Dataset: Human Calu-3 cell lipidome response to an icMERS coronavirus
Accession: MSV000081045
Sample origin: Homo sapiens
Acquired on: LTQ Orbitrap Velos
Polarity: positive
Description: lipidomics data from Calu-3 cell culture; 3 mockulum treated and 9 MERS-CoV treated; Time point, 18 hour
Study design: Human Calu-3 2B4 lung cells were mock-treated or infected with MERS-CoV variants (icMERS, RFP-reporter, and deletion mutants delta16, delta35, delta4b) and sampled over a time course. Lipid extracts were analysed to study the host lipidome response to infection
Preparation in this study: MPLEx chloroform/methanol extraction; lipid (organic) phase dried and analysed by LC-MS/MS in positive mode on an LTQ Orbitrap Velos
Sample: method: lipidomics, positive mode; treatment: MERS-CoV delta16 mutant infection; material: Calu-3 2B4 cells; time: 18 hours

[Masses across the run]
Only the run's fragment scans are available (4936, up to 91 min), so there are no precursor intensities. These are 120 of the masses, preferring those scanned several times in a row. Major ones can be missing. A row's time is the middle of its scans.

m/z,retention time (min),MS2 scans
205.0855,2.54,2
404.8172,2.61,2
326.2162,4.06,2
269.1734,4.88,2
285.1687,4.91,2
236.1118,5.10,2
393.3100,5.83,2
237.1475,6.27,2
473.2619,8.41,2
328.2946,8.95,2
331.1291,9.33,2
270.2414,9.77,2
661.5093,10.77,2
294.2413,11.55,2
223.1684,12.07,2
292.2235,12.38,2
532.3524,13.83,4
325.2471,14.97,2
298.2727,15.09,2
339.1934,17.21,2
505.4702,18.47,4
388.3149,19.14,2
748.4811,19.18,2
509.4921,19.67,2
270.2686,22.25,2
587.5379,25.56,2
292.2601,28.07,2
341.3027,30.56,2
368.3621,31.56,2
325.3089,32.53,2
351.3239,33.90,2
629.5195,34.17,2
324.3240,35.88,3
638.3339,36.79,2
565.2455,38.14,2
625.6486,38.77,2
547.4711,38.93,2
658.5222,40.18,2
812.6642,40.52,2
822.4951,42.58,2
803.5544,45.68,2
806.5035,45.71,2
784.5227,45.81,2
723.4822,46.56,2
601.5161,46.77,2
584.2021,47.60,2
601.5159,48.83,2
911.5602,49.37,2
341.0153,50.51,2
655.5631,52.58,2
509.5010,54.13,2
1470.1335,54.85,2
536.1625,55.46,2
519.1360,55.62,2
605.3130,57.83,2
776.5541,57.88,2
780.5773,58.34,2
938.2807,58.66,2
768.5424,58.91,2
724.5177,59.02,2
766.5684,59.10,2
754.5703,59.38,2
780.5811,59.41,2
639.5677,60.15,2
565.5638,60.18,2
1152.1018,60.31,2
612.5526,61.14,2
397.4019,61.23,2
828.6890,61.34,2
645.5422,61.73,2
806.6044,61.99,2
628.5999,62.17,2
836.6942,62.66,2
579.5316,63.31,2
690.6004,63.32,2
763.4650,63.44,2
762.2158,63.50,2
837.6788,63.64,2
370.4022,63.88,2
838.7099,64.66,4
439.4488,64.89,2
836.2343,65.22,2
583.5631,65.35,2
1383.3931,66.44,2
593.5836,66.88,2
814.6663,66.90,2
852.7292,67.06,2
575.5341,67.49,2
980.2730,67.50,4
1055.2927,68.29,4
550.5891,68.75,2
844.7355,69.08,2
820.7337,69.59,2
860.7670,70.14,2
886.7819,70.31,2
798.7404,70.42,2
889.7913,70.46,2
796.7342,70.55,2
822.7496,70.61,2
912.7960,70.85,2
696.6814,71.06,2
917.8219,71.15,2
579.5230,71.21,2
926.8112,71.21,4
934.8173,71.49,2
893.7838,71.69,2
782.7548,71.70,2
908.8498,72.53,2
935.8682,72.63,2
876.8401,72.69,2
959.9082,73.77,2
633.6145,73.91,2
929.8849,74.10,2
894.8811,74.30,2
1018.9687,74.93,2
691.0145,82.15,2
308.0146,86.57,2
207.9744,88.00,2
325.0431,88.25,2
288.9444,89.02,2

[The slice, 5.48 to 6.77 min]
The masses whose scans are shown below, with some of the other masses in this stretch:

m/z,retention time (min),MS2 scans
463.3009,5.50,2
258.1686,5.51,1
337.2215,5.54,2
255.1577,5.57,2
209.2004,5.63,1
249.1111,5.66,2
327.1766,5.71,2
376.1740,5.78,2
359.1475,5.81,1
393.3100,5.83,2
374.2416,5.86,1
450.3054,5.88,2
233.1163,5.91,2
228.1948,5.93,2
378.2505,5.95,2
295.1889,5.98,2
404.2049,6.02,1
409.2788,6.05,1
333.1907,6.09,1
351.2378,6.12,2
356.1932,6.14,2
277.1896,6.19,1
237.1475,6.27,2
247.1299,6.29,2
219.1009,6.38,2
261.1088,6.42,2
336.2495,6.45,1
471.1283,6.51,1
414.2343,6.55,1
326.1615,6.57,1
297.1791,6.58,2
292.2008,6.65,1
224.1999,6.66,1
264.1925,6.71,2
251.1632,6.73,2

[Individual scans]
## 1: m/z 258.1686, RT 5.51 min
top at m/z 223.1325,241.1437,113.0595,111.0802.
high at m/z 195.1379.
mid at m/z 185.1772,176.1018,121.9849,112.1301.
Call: The ion is C13H24NO4+.
Peak assignments:
  m/z 241.1437 C13H21O4+ (NH3 lost)
  m/z 223.1325 C13H19O3+ (H2O + NH3 lost)
  m/z 195.1379 C12H19O2+ (CH5NO2 lost)
  m/z 113.0595 C6H9O2+
  m/z 111.0802 C7H11O+

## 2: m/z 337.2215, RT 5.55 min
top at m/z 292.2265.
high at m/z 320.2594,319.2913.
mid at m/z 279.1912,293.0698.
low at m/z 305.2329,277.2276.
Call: Candidate ion formulas, none certain: C17H29N4O3+, score 0.11. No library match.

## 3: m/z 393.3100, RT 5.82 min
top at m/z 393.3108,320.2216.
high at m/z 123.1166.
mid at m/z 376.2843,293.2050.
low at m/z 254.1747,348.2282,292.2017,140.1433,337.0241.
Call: C23H41N2O3+ fits the precursor's mass; [M+H]+ of C23H40N2O3. Structure not assigned.
Peak assignments:
  m/z 393.3108 precursor
  m/z 376.2843 C23H38NO3+ (NH3 lost)
  m/z 320.2216 C19H30NO3+ (C4H11N lost)
  m/z 254.1747 C14H24NO3+
  m/z 140.1433 C9H18N+
  m/z 123.1166 C9H15+

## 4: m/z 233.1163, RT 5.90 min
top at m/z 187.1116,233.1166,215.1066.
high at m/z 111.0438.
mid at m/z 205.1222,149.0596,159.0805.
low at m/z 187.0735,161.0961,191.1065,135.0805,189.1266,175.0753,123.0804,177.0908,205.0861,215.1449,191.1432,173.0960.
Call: Likely formula C14H16O3 ([M+H]+, ion C14H17O3+).
Peak assignments:
  m/z 233.1166 precursor
  m/z 215.1066 C14H15O2+ (H2O lost)
  m/z 205.1222 C13H17O2+ (CO lost)
  m/z 187.1116 C13H15O+ (CH2O2 lost)
  m/z 159.0805 C11H11O+ (C3H6O2 lost)
  m/z 149.0596 C9H9O2+ (C5H8O lost)
  m/z 111.0438 C6H7O2+

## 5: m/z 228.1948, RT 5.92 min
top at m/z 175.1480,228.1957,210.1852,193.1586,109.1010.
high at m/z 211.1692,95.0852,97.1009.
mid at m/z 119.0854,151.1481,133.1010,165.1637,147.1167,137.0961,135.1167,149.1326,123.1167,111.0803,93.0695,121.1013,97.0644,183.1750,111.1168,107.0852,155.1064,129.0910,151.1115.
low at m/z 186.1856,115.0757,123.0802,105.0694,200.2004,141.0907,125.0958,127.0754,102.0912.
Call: The ion is C13H26NO2+.
Peak assignments:
  m/z 228.1957 precursor
  m/z 211.1692 C13H23O2+ (NH3 lost)
  m/z 210.1852 C13H24NO+ (H2O lost)
  m/z 193.1586 C13H21O+ (H2O + NH3 lost)
  m/z 183.1750 C12H23O+ (CH3NO lost)
  m/z 175.1480 C13H19+ (2 H2O + NH3 lost)
  m/z 165.1637 C12H21+ (CH5NO2 lost)
  m/z 155.1064 C9H15O2+ (C4H11N lost)
  m/z 151.1481 C11H19+ (C2H7NO2 lost)
  m/z 151.1115 C10H15O+
  m/z 149.1326 C11H17+
  m/z 147.1167 C11H15+
  m/z 135.1167 C10H15+
  m/z 133.1010 C10H13+
  m/z 129.0910 C7H13O2+ (C6H13N lost)
  m/z 123.1167 C9H15+
  m/z 121.1013 C9H13+
  m/z 119.0854 C9H11+
  m/z 111.1168 C8H15+
  m/z 111.0803 C7H11O+
  m/z 109.1010 C8H13+
  m/z 107.0852 C8H11+
  m/z 97.1009 C7H13+
  m/z 97.0644 C6H9O+
  m/z 95.0852 C7H11+
  m/z 93.0695 C7H9+

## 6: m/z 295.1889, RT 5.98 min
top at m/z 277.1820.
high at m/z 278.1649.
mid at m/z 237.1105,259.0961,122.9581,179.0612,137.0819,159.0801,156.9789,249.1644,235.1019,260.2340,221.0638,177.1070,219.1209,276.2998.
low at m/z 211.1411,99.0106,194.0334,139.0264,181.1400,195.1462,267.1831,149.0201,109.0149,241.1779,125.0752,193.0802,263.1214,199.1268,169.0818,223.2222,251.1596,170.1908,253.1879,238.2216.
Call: Best ion formula, uncertain: C17H27O4+.

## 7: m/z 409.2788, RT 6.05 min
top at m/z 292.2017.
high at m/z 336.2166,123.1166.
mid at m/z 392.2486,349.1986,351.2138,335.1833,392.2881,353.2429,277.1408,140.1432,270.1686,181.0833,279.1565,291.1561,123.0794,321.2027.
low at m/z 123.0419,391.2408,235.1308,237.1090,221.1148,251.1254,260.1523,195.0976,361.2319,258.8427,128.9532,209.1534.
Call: Candidate ion formulas, none certain: C21H37N4O4+, score 0.87. Assuming C21H37N4O4+: fragments: 353.2429 C19H33N2O4+, 336.2166 C19H30NO4+, 292.2017 C16H26N3O2+, 140.1432 C9H18N+, 123.1166 C9H15+, 123.0794 C8H11O+. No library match.

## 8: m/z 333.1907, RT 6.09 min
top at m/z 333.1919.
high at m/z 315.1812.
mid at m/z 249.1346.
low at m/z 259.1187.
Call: Likely formula C17H24N4O3 ([M+H]+, ion C17H25N4O3+).
Peak assignments:
  m/z 333.1919 precursor
  m/z 315.1812 C17H23N4O2+ (H2O lost)
  m/z 259.1187 C13H15N4O2+ (C4H10O lost)
  m/z 249.1346 C12H17N4O2+ (C5H8O lost)
Candidates for C17H24N4O3 [M+H]+, with the chance of each:
  CN(C)c1cc2c(cc1NC(=O)C(C)(C)C)n(C)c(=O)c(=O)n2C: 13%
  CC(C)c1cnc2c(c1NC(=O)C(C)(C)C)c(=O)n(C)c(=O)n2C: 7%
  CCCc1cnc2c(c1NC(=O)C(C)(C)C)c(=O)n(C)c(=O)n2C: 5%
  other: 75%

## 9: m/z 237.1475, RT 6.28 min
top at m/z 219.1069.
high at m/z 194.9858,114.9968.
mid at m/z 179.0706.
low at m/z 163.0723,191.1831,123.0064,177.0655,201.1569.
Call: The ion is C14H21O3+. This scan alone may not settle the call. Much of the strong signal is not assigned to this ion.

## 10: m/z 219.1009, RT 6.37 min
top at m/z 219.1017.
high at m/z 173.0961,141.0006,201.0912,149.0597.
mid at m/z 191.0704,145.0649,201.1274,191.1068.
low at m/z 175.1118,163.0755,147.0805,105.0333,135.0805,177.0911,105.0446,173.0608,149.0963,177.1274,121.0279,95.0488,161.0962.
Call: The ion is C13H15O3+.
Peak assignments:
  m/z 219.1017 precursor
  m/z 201.0912 C13H13O2+ (H2O lost)
  m/z 191.1068 C12H15O2+ (CO lost)
  m/z 191.0704 C11H11O3+ (C2H4 lost)
  m/z 177.0911 C11H13O2+ (C2H2O lost)
  m/z 175.1118 C12H15O+ (CO2 lost)
  m/z 173.0961 C12H13O+ (CH2O2 lost)
  m/z 163.0755 C10H11O2+ (C3H4O lost)
  m/z 149.0963 C10H13O+ (C3H2O2 lost)
  m/z 149.0597 C9H9O2+ (C4H6O lost)
  m/z 147.0805 C10H11O+ (C3H4O2 lost)
  m/z 145.0649 C10H9O+ (C3H6O2 lost)
  m/z 135.0805 C9H11O+ (C4H4O2 lost)
  m/z 105.0333 C7H5O+

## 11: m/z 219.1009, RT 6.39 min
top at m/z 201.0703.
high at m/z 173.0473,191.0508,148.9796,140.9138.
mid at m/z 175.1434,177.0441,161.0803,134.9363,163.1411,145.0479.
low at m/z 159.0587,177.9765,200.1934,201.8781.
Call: The ion is C13H15O3+. This scan alone may not settle the call. Much of the strong signal is not assigned to this ion.

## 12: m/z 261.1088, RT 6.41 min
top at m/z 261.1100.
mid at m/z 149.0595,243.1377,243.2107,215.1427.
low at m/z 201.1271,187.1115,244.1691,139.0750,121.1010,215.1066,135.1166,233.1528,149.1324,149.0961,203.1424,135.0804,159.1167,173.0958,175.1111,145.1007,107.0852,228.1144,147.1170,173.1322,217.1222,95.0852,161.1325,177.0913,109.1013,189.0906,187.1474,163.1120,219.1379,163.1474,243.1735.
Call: Best ion formula, uncertain: C13H18NaO4+. This scan alone may not settle the call.
Peak assignments:
  m/z 261.1100 precursor
  m/z 189.0906 C12H13O2+
  m/z 187.1115 C13H15O+
  m/z 177.0913 C11H13O2+ (C2H5NaO2 lost)
  m/z 175.1111 C12H15O+ (CH3NaO3 lost)
  m/z 173.0958 C12H13O+
  m/z 163.1120 C11H15O+ (C2H3NaO3 lost)
  m/z 159.1167 C12H15+
  m/z 149.1324 C11H17+
  m/z 149.0961 C10H13O+
  m/z 149.0595 C9H9O2+
  m/z 147.1170 C11H15+
  m/z 145.1007 C11H13+
  m/z 139.0750 C8H11O2+
  m/z 135.1166 C10H15+
  m/z 135.0804 C9H11O+
  m/z 121.1010 C9H13+
  m/z 109.1013 C8H13+
  m/z 107.0852 C8H11+
  m/z 95.0852 C7H11+

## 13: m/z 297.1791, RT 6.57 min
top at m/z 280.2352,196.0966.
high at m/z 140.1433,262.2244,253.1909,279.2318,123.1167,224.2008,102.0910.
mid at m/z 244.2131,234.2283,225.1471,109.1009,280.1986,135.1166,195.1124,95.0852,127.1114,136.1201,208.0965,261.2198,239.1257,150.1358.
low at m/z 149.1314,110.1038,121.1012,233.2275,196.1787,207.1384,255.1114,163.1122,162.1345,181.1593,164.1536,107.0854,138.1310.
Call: The ion is C15H25N2O4+. This scan alone may not settle the call.

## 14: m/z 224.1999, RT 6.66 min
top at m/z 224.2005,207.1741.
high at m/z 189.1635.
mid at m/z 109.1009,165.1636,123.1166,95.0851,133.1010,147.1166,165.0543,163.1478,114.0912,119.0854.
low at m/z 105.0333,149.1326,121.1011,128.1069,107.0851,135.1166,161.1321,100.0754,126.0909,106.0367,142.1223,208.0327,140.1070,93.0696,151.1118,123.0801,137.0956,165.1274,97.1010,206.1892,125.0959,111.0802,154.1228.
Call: The ion is C14H26NO+.
Peak assignments:
  m/z 224.2005 precursor
  m/z 207.1741 C14H23O+ (NH3 lost)
  m/z 189.1635 C14H21+ (H2O + NH3 lost)
  m/z 165.1636 C12H21+ (C2H5NO lost)
  m/z 163.1478 C12H19+ (C2H7NO lost)
  m/z 161.1321 C12H17+
  m/z 149.1326 C11H17+ (C3H9NO lost)
  m/z 147.1166 C11H15+
  m/z 142.1223 C8H16NO+ (C6H10 lost)
  m/z 140.1070 C8H14NO+ (C6H12 lost)
  m/z 135.1166 C10H15+ (C4H11NO lost)
  m/z 128.1069 C7H14NO+ (C7H12 lost)
  m/z 126.0909 C7H12NO+ (C7H14 lost)
  m/z 123.1166 C9H15+
  m/z 121.1011 C9H13+
  m/z 119.0854 C9H11+
  m/z 114.0912 C6H12NO+
  m/z 109.1009 C8H13+
  m/z 107.0851 C8H11+
  m/z 100.0754 C5H10NO+
  m/z 95.0851 C7H11+

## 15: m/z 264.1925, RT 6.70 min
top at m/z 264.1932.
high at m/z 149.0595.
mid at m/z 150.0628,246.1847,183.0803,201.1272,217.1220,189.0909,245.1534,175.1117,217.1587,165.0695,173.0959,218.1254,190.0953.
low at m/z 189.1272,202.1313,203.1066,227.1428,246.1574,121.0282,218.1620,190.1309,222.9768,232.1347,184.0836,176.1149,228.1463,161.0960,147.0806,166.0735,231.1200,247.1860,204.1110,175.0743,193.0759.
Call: No confident formula. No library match.

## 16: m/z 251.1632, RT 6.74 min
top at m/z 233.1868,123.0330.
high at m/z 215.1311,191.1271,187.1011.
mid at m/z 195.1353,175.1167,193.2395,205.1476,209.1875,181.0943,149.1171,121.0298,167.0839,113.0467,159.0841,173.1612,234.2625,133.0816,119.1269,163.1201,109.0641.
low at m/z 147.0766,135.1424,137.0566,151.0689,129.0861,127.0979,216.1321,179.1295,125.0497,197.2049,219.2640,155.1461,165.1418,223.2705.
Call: The ion is C15H23O3+. This scan alone may not settle the call. Much of the strong signal is not assigned to this ion.

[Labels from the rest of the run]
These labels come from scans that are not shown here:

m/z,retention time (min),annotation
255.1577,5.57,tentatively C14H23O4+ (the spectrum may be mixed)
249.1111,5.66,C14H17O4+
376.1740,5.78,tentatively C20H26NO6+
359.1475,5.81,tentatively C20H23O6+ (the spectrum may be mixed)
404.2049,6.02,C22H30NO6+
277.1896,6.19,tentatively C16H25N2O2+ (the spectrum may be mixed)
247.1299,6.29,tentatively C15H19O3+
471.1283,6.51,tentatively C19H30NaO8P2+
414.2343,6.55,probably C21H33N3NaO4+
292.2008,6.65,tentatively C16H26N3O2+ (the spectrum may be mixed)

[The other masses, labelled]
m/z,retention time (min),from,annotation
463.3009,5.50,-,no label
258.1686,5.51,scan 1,C13H24NO4+
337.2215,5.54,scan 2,no label
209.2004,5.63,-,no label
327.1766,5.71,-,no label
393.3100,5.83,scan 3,probably C23H40N2O3 [M+H]+
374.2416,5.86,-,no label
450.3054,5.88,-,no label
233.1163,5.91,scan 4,probably C14H16O3 [M+H]+
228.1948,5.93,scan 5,C13H26NO2+
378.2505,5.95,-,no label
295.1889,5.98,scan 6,tentatively C17H27O4+
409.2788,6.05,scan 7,no label
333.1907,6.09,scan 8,probably C17H24N4O3 [M+H]+
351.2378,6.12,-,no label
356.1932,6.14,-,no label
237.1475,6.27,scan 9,probably C14H21O3+ (the spectrum may be mixed)
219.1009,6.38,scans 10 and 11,C13H15O3+
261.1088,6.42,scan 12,tentatively C13H18NaO4+
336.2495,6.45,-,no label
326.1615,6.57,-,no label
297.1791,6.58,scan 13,probably C15H25N2O4+
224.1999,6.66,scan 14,C14H26NO+
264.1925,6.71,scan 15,no label
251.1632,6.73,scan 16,probably C15H23O3+ (the spectrum may be mixed)